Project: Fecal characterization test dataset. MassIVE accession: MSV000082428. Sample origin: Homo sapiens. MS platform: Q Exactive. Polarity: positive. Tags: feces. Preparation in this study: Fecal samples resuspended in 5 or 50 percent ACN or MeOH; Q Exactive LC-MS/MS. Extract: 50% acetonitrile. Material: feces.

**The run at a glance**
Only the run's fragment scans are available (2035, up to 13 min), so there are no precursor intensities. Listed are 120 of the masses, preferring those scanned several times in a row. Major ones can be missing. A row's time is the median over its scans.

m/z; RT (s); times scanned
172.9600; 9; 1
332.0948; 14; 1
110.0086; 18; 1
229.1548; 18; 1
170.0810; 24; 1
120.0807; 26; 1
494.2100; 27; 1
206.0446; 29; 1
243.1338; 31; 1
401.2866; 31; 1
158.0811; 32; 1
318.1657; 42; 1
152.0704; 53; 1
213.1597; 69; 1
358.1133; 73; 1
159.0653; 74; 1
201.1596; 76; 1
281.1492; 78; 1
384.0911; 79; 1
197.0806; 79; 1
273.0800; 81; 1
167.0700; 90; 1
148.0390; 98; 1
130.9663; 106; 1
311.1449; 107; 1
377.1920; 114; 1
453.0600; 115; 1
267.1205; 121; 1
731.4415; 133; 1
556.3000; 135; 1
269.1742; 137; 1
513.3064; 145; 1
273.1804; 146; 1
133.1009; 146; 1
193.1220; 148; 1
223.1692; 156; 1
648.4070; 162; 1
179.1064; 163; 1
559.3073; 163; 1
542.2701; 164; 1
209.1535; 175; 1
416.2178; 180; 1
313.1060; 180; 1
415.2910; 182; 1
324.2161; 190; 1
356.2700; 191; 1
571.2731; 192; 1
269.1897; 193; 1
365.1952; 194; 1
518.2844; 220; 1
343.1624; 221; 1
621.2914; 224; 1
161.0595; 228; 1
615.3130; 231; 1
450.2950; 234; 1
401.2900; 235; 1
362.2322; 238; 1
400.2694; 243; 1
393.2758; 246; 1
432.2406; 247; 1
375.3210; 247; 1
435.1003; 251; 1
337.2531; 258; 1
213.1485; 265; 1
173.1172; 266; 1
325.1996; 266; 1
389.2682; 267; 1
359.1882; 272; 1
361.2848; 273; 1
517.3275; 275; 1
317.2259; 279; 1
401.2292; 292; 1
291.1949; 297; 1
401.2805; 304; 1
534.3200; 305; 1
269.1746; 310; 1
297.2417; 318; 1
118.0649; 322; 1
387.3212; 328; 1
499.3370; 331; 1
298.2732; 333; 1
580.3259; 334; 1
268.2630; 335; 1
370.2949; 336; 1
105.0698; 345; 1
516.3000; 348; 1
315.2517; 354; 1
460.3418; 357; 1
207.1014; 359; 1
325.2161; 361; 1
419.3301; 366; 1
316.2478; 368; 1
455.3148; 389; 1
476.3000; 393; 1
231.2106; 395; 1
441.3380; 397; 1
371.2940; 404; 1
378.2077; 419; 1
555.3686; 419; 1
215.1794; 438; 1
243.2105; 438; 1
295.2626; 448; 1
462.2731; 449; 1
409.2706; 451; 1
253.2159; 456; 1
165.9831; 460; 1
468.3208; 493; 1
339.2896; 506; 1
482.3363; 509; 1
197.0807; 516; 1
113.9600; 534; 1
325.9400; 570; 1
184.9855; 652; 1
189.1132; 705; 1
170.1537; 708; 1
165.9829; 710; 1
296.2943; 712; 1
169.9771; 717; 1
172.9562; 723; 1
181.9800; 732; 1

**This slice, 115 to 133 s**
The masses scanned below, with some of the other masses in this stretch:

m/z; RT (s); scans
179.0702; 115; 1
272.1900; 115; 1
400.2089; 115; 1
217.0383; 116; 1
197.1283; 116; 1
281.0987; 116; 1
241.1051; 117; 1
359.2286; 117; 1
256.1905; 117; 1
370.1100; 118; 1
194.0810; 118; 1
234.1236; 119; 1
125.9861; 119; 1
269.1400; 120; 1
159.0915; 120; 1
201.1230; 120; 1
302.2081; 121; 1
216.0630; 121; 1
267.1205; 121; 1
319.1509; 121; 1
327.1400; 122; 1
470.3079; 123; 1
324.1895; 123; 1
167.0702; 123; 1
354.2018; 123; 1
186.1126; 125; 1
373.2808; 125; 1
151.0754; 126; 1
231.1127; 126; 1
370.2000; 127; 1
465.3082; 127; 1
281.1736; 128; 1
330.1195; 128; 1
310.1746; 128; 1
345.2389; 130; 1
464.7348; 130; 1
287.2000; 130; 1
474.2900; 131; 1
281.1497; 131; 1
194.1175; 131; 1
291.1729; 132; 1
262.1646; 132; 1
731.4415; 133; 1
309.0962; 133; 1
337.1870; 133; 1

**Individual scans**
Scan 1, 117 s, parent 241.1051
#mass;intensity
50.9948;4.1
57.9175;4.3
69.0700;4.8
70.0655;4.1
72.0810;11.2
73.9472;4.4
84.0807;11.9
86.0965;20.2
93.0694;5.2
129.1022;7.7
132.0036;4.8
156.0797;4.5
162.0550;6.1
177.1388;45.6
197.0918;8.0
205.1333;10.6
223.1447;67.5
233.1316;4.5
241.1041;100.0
By mass alone: 129.1022 C6H13N2O+, 93.0694 C7H9+, 86.0965 C5H12N+, 84.0807 C5H10N+, 72.0810 C4H10N+, 70.0655 C4H8N+, 69.0700 C5H9+. Possible markers: 86.0965 (leucine or isoleucine immonium), 84.0807 (lysine or pipecolate immonium). Formula: undetermined. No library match.

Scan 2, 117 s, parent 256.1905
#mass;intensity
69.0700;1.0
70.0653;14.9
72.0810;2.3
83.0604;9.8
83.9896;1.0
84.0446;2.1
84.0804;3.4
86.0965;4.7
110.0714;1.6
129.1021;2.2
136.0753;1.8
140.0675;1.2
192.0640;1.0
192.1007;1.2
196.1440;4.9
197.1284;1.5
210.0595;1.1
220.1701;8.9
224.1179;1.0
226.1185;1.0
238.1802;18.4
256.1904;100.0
Best ion formula, uncertain: C14H26NO3+.
Peak assignments:
- 69.0700 C5H9+ loss of C9H17NO3
- 70.0653 C4H8N+ loss of C10H18O3
- 72.0810 C4H10N+ loss of C10H16O3
- 84.0446 C4H6NO+ loss of C10H20O2
- 84.0804 C5H10N+ loss of C9H16O3
- 86.0965 C5H12N+ loss of C9H14O3
- 136.0753 C8H10NO+
- 220.1701 C14H22NO+ loss of 2 H2O
- 238.1802 C14H24NO2+ loss of H2O
- 256.1904 C14H26NO3+ precursor

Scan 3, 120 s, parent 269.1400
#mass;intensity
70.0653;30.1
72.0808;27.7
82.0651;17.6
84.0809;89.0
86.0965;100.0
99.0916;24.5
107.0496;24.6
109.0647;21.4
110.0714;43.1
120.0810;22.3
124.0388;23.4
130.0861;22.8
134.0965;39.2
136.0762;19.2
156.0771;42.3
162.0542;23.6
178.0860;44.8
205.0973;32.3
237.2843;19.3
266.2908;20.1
By mass alone: 136.0762 C8H10NO+, 134.0965 C9H12N+, 120.0810 C8H10N+, 110.0714 C5H8N3+, 109.0647 C7H9O+, 107.0496 C7H7O+, 99.0916 C5H11N2+, 86.0965 C5H12N+, 84.0809 C5H10N+, 82.0651 C5H8N+, 72.0808 C4H10N+, 70.0653 C4H8N+. Possible markers: 136.0762 (tyrosine immonium), 120.0810 (phenylalanine immonium), 110.0714 (histidine immonium). Formula: undetermined. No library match.

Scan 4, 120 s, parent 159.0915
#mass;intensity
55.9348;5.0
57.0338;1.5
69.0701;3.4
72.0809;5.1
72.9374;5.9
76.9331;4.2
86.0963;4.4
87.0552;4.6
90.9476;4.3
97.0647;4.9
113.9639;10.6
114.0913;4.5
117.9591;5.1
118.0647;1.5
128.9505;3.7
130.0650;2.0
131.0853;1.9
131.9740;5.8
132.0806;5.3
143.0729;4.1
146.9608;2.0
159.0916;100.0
Best ion formula, uncertain: C10H11N2+.

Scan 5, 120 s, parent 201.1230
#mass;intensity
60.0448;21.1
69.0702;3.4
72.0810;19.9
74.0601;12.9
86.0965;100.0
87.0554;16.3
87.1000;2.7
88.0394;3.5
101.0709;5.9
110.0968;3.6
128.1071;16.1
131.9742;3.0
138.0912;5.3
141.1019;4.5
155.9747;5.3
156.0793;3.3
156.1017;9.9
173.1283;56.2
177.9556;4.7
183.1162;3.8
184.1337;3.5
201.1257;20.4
The ion is C9H17N2O3+. Class: Carboxylic acids and derivatives.
Peak assignments:
- 60.0448 C2H6NO+ loss of C7H11NO2
- 72.0810 C4H10N+ loss of C5H7NO3
- 74.0601 C3H8NO+ loss of C6H9NO2
- 86.0965 C5H12N+ loss of C4H5NO3
- 87.0554 C3H7N2O+ loss of C6H10O2
- 101.0709 C4H9N2O+ loss of C5H8O2
- 128.1071 C7H14NO+ loss of C2H3NO2
- 138.0912 C8H12NO+ loss of CH5NO2
- 141.1019 C7H13N2O+ loss of C2H4O2
- 156.1017 C8H14NO2+ loss of CH3NO
- 173.1283 C8H17N2O2+ loss of CO
- 201.1257 C9H17N2O3+ precursor

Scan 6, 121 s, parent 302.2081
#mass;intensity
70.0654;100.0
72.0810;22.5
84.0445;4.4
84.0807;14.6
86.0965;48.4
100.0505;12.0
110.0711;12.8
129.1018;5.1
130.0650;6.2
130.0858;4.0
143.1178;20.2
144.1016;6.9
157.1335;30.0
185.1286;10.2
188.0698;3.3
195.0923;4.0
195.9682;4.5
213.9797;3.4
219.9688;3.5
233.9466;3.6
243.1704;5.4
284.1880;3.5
C14H28N3O4+; most likely C14H27N3O4 as [M+H]+. No structure assigned.
Peak assignments:
- 70.0654 C4H8N+
- 72.0810 C4H10N+
- 84.0445 C4H6NO+
- 84.0807 C5H10N+
- 86.0965 C5H12N+
- 100.0505 C3H6N3O+
- 110.0711 C5H8N3+ loss of C9H20O4
- 129.1018 C6H13N2O+ loss of C8H15NO3
- 130.0650 C9H8N+
- 130.0858 C6H12NO2+ loss of C8H16N2O2
- 143.1178 C7H15N2O+ loss of C7H13NO3
- 144.1016 C7H14NO2+ loss of C7H14N2O2
- 157.1335 C8H17N2O+ loss of C6H11NO3
- 185.1286 C9H17N2O2+ loss of C5H11NO2
- 243.1704 C12H23N2O3+ loss of C2H5NO

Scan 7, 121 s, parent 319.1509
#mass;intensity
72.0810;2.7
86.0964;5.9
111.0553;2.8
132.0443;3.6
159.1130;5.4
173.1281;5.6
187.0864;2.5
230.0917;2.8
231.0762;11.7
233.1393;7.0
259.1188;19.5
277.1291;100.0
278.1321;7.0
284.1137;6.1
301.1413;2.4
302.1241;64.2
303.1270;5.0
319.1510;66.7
Best ion formula, uncertain: C14H19N6O3+.
Peak assignments:
- 86.0964 C5H12N+
- 159.1130 C7H15N2O2+ loss of C7H4N4O
- 231.0762 C12H11N2O3+ loss of C2H8N4
- 233.1393 C12H17N4O+ loss of C2H2N2O2
- 259.1188 C13H15N4O2+ loss of CH4N2O
- 277.1291 C13H17N4O3+ loss of CH2N2
- 284.1137 C14H14N5O2+ loss of H2O + NH3
- 302.1241 C14H16N5O3+ loss of NH3
- 319.1510 C14H19N6O3+ precursor

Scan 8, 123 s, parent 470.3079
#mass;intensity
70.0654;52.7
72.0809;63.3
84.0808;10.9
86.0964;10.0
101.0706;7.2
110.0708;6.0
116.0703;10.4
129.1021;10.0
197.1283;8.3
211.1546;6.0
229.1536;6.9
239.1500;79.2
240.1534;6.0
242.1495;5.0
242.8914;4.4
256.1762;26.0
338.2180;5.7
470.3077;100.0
C21H40N7O5+; most likely C21H39N7O5 as [M+H]+. No structure assigned. Class: Polypeptides.
Peak assignments:
- 70.0654 C4H8N+
- 72.0809 C4H10N+
- 84.0808 C5H10N+
- 86.0964 C5H12N+
- 101.0706 C4H9N2O+
- 110.0708 C5H8N3+
- 116.0703 C5H10NO2+
- 129.1021 C6H13N2O+
- 197.1283 C10H17N2O2+
- 211.1546 C10H19N4O+
- 239.1500 C11H19N4O2+
- 242.1495 C11H20N3O3+
- 256.1762 C11H22N5O2+
- 338.2180 C16H28N5O3+ loss of C5H12N2O2
- 470.3077 C21H40N7O5+ precursor
Possible structures for C21H39N7O5 [M+H]+ (probability):
- CC(C)C(N)C(=O)NC(CCCNC(=N)N)C(=O)NC(C(=O)N1CCCC1C(=O)O)C(C)C (in silico) (0.15)
- none of these (0.85)

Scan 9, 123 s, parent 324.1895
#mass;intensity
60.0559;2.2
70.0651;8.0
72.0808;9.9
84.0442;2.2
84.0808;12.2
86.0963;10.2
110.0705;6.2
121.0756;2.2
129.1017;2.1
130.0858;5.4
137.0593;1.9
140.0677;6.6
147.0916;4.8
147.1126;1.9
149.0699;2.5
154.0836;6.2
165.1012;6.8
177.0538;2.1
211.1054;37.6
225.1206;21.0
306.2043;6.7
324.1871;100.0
Comes out with scan 6, and the two masses fit one molecule, C14H27N3O4, as [M+H]+ there and [M+Na]+ here. Going by this scan only: By mass alone: 147.1126 C6H15N2O2+, 121.0756 C7H9N2+, 86.0963 C5H12N+, 84.0808 C5H10N+, 84.0442 C4H6NO+, 72.0808 C4H10N+, 70.0651 C4H8N+. Possible markers: 86.0963 (leucine or isoleucine immonium), 84.0808 (lysine or pipecolate immonium), 70.0651 (proline immonium). Formula: undetermined. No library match.

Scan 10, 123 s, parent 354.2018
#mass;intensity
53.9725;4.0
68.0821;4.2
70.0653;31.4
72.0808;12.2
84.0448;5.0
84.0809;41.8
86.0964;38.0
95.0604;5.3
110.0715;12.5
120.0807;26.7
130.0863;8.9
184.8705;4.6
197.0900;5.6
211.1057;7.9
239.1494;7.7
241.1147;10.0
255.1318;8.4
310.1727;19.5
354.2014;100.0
Ranked ion formulas (unconfirmed): C17H28N3O5+, score 0.53. The first would be C17H27N3O5 as [M+H]+. Under C17H28N3O5+: assigned ions: 130.0863 C6H12NO2+, 120.0807 C8H10N+, 110.0715 C5H8N3+, 95.0604 C5H7N2+, 86.0964 C5H12N+, 84.0809 C5H10N+, 84.0448 C4H6NO+, 72.0808 C4H10N+, 70.0653 C4H8N+. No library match.

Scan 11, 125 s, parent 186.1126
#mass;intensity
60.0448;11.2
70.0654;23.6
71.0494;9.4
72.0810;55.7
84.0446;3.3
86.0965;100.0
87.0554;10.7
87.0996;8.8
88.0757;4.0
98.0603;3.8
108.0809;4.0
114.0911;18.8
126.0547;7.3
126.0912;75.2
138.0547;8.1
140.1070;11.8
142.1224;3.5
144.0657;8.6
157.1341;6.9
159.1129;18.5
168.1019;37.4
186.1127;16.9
The ion is C9H16NO3+.
Peak assignments:
- 60.0448 C2H6NO+ loss of C7H10O2
- 70.0654 C4H8N+ loss of C5H8O3
- 71.0494 C4H7O+ loss of C5H9NO2
- 72.0810 C4H10N+ loss of C5H6O3
- 86.0965 C5H12N+ loss of C4H4O3
- 88.0757 C4H10NO+ loss of C5H6O2
- 114.0911 C6H12NO+ loss of C3H4O2
- 126.0547 C6H8NO2+ loss of C3H8O
- 126.0912 C7H12NO+ loss of C2H4O2
- 138.0547 C7H8NO2+
- 140.1070 C8H14NO+ loss of CH2O2
- 144.0657 C6H10NO3+ loss of C3H6
- 168.1019 C9H14NO2+ loss of H2O
- 186.1127 C9H16NO3+ precursor

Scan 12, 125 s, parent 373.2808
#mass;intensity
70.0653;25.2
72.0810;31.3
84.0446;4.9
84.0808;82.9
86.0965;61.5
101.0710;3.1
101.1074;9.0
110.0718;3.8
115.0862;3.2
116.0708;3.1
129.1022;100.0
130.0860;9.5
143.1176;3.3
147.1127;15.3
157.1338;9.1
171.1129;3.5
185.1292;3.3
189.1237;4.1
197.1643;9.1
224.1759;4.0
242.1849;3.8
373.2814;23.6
[M+H]+ of C18H36N4O4; a weak lead is Lys-Ile-Leu, CCC(C)C(NC(=O)C(N)CCCCN)C(=O)NC(CC(C)C)C(=O)O or something close to it. Class: Polypeptides.
Peak assignments:
- 70.0653 C4H8N+
- 72.0810 C4H10N+
- 84.0446 C4H6NO+
- 84.0808 C5H10N+
- 86.0965 C5H12N+
- 101.1074 C5H13N2+
- 129.1022 C6H13N2O+
- 130.0860 C6H12NO2+
- 147.1127 C6H15N2O2+
- 157.1338 C8H17N2O+
- 189.1237 C8H17N2O3+ loss of C10H20N2O
- 197.1643 C11H21N2O+ loss of C7H16N2O3
- 373.2814 C18H37N4O4+ precursor

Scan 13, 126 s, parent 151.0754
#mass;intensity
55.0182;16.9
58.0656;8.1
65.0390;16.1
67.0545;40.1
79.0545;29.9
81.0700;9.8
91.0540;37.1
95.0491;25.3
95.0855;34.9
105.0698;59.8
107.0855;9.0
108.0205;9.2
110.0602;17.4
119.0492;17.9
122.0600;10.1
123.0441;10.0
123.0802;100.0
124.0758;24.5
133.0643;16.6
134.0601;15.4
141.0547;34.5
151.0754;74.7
The ion is C9H11O2+.
Peak assignments:
- 55.0182 C3H3O+ loss of C6H8O
- 65.0390 C5H5+ loss of C4H6O2
- 67.0545 C5H7+ loss of C4H4O2
- 79.0545 C6H7+ loss of C3H4O2
- 81.0700 C6H9+ loss of C3H2O2
- 91.0540 C7H7+ loss of C2H4O2
- 95.0491 C6H7O+ loss of C3H4O
- 95.0855 C7H11+ loss of C2O2
- 105.0698 C8H9+ loss of CH2O2
- 107.0855 C8H11+ loss of CO2
- 119.0492 C8H7O+ loss of CH4O
- 123.0441 C7H7O2+ loss of C2H4
- 123.0802 C8H11O+ loss of CO
- 133.0643 C9H9O+ loss of H2O
- 151.0754 C9H11O2+ precursor

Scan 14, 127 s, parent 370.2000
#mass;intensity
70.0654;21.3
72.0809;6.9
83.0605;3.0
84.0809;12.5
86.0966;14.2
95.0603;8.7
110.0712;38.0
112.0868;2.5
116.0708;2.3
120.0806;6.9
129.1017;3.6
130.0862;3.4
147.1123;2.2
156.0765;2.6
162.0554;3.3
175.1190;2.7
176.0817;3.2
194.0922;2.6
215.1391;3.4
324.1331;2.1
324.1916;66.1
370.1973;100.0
By mass alone: 130.0862 C6H12NO2+, 120.0806 C8H10N+, 110.0712 C5H8N3+, 95.0603 C5H7N2+, 86.0966 C5H12N+, 84.0809 C5H10N+, 72.0809 C4H10N+, 70.0654 C4H8N+. Possible markers: 110.0712 (histidine immonium), 86.0966 (leucine or isoleucine immonium), 84.0809 (lysine or pipecolate immonium). Formula: undetermined. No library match.

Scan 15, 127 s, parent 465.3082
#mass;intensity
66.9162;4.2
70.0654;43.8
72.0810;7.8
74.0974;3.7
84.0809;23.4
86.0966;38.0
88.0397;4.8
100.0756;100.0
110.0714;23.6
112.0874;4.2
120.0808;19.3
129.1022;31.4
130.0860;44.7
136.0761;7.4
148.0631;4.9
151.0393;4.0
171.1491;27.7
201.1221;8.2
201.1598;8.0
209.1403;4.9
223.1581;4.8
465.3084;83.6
Best ion formula, uncertain: C24H41N4O5+.
Peak assignments:
- 70.0654 C4H8N+
- 72.0810 C4H10N+
- 84.0809 C5H10N+
- 86.0966 C5H12N+
- 88.0397 C3H6NO2+
- 100.0756 C5H10NO+
- 110.0714 C5H8N3+
- 112.0874 C5H10N3+
- 120.0808 C8H10N+
- 129.1022 C6H13N2O+
- 130.0860 C6H12NO2+
- 136.0761 C8H10NO+
- 171.1491 C9H19N2O+
- 201.1598 C10H21N2O2+
- 209.1403 C10H17N4O+
- 465.3084 C24H41N4O5+ precursor

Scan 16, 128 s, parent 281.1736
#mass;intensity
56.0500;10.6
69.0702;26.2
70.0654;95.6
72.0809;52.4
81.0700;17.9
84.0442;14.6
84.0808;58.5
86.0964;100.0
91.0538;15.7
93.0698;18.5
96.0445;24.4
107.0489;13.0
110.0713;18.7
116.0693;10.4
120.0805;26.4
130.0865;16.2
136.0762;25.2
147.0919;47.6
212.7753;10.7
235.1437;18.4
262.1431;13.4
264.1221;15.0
By mass alone: 147.0919 C9H11N2+, 130.0865 C6H12NO2+, 120.0805 C8H10N+, 110.0713 C5H8N3+, 107.0489 C7H7O+, 93.0698 C7H9+, 91.0538 C7H7+, 86.0964 C5H12N+, 84.0808 C5H10N+, 81.0700 C6H9+, 72.0809 C4H10N+, 70.0654 C4H8N+, 69.0702 C5H9+, 56.0500 C3H6N+. Possible markers: 120.0805 (phenylalanine immonium), 110.0713 (histidine immonium), 91.0538 (benzyl or tropylium). Formula: undetermined. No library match.

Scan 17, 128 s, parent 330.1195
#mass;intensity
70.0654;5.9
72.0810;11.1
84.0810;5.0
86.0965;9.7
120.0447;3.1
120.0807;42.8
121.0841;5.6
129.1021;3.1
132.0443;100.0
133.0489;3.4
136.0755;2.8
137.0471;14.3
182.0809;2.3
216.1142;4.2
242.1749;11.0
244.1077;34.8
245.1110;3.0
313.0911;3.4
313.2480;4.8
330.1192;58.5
By mass alone: 120.0807 C8H10N+, 86.0965 C5H12N+, 72.0810 C4H10N+, 70.0654 C4H8N+. Possible markers: 120.0807 (phenylalanine immonium). Formula: undetermined. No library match.

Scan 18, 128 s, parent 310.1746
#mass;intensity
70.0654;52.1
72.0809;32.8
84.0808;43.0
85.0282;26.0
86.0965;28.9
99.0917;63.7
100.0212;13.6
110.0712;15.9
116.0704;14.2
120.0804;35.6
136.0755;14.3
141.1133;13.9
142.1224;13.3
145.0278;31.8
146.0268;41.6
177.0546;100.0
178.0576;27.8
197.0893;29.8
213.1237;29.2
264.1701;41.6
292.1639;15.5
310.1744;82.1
C13H25N3NaO4+; most likely C13H25N3O4 as [M+Na]+. No structure assigned.
Peak assignments:
- 70.0654 C4H8N+
- 72.0809 C4H10N+
- 84.0808 C5H10N+
- 85.0282 C4H5O2+
- 86.0965 C5H12N+
- 99.0917 C5H11N2+
- 110.0712 C5H8N3+
- 116.0704 C5H10NO2+ loss of C8H15N2NaO2
- 120.0804 C8H10N+
- 136.0755 C8H10NO+
- 142.1224 C8H16NO+ loss of C5H9N2NaO3
- 145.0278 C9H5O2+
- 197.0893 C7H14N2NaO3+ loss of C6H11NO
- 213.1237 C10H17N2O3+ loss of C3H8NNaO
- 292.1639 C13H23N3NaO3+ loss of H2O
- 310.1744 C13H25N3NaO4+ precursor

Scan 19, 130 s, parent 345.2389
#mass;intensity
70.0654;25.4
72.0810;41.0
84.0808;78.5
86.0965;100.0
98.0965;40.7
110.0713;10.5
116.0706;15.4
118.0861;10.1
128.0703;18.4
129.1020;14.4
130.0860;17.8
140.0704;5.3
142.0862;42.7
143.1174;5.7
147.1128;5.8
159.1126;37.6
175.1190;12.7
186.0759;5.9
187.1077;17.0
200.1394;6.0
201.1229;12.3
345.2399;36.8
By mass alone: 159.1126 C7H15N2O2+, 147.1128 C6H15N2O2+, 142.0862 C7H12NO2+, 140.0704 C7H10NO2+, 130.0860 C6H12NO2+, 129.1020 C6H13N2O+, 128.0703 C6H10NO2+, 118.0861 C5H12NO2+, 116.0706 C5H10NO2+, 110.0713 C5H8N3+, 98.0965 C6H12N+, 86.0965 C5H12N+, 84.0808 C5H10N+, 72.0810 C4H10N+, 70.0654 C4H8N+. Possible markers: 86.0965 (leucine or isoleucine immonium), 84.0808 (lysine or pipecolate immonium), 70.0654 (proline immonium). Ranked ion formulas (unconfirmed): C17H33N2O5+, score 0.13. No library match.

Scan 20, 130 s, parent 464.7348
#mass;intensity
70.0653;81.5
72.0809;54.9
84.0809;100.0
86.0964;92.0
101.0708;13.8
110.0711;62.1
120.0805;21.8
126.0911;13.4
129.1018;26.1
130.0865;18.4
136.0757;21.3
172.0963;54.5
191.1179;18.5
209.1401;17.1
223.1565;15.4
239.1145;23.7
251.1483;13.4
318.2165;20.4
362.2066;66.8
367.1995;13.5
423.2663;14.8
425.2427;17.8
By mass alone: 136.0757 C8H10NO+, 130.0865 C6H12NO2+, 126.0911 C7H12NO+, 120.0805 C8H10N+, 110.0711 C5H8N3+, 101.0708 C4H9N2O+, 86.0964 C5H12N+, 84.0809 C5H10N+, 72.0809 C4H10N+, 70.0653 C4H8N+. Possible markers: 136.0757 (tyrosine immonium), 120.0805 (phenylalanine immonium), 110.0711 (histidine immonium). Formula: undetermined. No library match.

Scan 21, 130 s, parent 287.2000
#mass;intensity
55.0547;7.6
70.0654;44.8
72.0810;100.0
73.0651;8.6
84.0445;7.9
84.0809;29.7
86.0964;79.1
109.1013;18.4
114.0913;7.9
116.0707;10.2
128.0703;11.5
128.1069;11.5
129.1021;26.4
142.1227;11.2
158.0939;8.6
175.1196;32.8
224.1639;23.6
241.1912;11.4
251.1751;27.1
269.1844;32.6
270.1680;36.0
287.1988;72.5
By mass alone: 109.1013 C8H13+, 86.0964 C5H12N+, 84.0809 C5H10N+, 84.0445 C4H6NO+, 73.0651 C4H9O+, 72.0810 C4H10N+, 70.0654 C4H8N+, 55.0547 C4H7+. Possible markers: 86.0964 (leucine or isoleucine immonium), 84.0809 (lysine or pipecolate immonium), 70.0654 (proline immonium). Formula: undetermined. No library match.

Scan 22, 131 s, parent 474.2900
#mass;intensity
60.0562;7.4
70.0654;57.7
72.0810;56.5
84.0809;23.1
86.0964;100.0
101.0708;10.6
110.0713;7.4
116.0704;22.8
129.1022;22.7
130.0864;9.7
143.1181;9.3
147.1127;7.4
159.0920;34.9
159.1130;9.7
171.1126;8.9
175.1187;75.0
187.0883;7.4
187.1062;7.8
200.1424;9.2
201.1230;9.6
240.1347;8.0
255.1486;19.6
By mass alone: 171.1126 C8H15N2O2+, 159.1130 C7H15N2O2+, 159.0920 C10H11N2+, 147.1127 C6H15N2O2+, 143.1181 C7H15N2O+, 130.0864 C6H12NO2+, 129.1022 C6H13N2O+, 116.0704 C5H10NO2+, 110.0713 C5H8N3+, 101.0708 C4H9N2O+, 86.0964 C5H12N+, 84.0809 C5H10N+, 72.0810 C4H10N+, 70.0654 C4H8N+. Possible markers: 159.0920 (tryptophan immonium), 86.0964 (leucine or isoleucine immonium), 84.0809 (lysine or pipecolate immonium). Formula: undetermined. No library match.

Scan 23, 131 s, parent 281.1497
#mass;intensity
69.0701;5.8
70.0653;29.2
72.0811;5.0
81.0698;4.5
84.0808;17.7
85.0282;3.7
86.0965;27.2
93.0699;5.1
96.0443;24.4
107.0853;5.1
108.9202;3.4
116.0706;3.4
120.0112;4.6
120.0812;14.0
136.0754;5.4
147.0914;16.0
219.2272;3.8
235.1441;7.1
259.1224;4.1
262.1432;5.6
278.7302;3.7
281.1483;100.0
Best ion formula, uncertain: C14H21N2O4+. A better scan would help confirm this.
Peak assignments:
- 69.0701 C5H9+
- 70.0653 C4H8N+
- 72.0811 C4H10N+
- 81.0698 C6H9+
- 84.0808 C5H10N+ loss of C9H11NO4
- 85.0282 C4H5O2+ loss of C10H16N2O2
- 86.0965 C5H12N+ loss of C9H9NO4
- 93.0699 C7H9+ loss of C7H12N2O4
- 96.0443 C5H6NO+ loss of C9H15NO3
- 107.0853 C8H11+ loss of C6H10N2O4
- 116.0706 C5H10NO2+ loss of C9H11NO2
- 120.0812 C8H10N+ loss of C6H11NO4
- 136.0754 C8H10NO+ loss of C6H11NO3
- 147.0914 C9H11N2+ loss of C5H10O4
- 235.1441 C13H19N2O2+ loss of CH2O2
- 281.1483 C14H21N2O4+ precursor

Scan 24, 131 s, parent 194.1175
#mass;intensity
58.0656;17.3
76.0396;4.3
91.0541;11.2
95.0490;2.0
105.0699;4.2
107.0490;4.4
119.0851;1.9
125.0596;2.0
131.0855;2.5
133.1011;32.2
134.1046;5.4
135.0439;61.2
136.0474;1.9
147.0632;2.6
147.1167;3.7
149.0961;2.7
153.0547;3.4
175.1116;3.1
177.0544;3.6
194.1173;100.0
The ion is C11H16NO2+.
Peak assignments:
- 58.0656 C3H8N+ loss of C8H8O2
- 76.0396 C2H6NO2+ loss of C9H10
- 91.0541 C7H7+ loss of C4H9NO2
- 105.0699 C8H9+ loss of C3H7NO2
- 107.0490 C7H7O+ loss of C4H9NO
- 131.0855 C10H11+ loss of CH5NO2
- 133.1011 C10H13+ loss of CH3NO2
- 135.0439 C8H7O2+ loss of C3H9N
- 149.0961 C10H13O+ loss of CH3NO
- 194.1173 C11H16NO2+ precursor
Possible structures for C11H16NO2 [M]+ (probability):
- (4-carboxyphenyl)methyl-trimethylazanium, C[N+](C)(C)Cc1ccc(C(=O)O)cc1 (0.37)
- none of these (0.63)

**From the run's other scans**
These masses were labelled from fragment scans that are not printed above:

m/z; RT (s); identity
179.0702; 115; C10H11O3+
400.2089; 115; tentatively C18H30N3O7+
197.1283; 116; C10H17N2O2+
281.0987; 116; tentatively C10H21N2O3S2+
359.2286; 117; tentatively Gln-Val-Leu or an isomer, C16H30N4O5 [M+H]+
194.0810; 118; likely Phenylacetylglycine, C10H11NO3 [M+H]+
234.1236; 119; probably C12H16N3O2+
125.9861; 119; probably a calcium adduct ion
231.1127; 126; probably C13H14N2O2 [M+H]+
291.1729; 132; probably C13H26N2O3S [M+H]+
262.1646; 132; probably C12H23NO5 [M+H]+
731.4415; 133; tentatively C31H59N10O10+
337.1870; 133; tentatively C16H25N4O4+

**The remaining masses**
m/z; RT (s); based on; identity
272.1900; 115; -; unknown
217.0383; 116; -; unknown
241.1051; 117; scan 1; unknown
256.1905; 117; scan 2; tentatively C14H26NO3+
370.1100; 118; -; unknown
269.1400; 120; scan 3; unknown
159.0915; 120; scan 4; tentatively C10H11N2+
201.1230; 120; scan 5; C9H17N2O3+
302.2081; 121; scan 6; probably C14H27N3O4 [M+H]+
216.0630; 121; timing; probably [M+Na]+ of the molecule that gives 194.0810 (likely Phenylacetylglycine)
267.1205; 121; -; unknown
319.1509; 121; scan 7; tentatively C14H19N6O3+
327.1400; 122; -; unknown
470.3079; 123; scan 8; probably C21H39N7O5 [M+H]+
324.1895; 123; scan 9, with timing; probably [M+Na]+ of the molecule that gives 302.2081 (C14H27N3O4)
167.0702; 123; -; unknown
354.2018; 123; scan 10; unknown
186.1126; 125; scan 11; C9H16NO3+
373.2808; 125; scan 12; tentatively Lys-Ile-Leu or an isomer, C18H36N4O4 [M+H]+
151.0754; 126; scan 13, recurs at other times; C9H11O2+ (perhaps background, or a peak's tail)
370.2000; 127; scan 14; unknown
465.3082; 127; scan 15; tentatively C24H41N4O5+
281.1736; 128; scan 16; unknown
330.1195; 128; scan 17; unknown
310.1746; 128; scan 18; probably C13H25N3O4 [M+Na]+
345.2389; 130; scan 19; unknown
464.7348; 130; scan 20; unknown
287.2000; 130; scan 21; unknown
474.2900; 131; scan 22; unknown
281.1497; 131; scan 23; tentatively C14H21N2O4+
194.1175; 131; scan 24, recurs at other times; C11H16NO2+ (perhaps background, or a peak's tail)
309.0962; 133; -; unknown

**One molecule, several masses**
- At 118 s, 2 masses probably come from one molecule, likely Phenylacetylglycine (C10H11NO3): 194.0810 [M+H]+ and 216.0630 [M+Na]+.
- At 121 s, 2 masses probably come from one molecule, C14H27N3O4: 302.2081 [M+H]+ and 324.1895 [M+Na]+.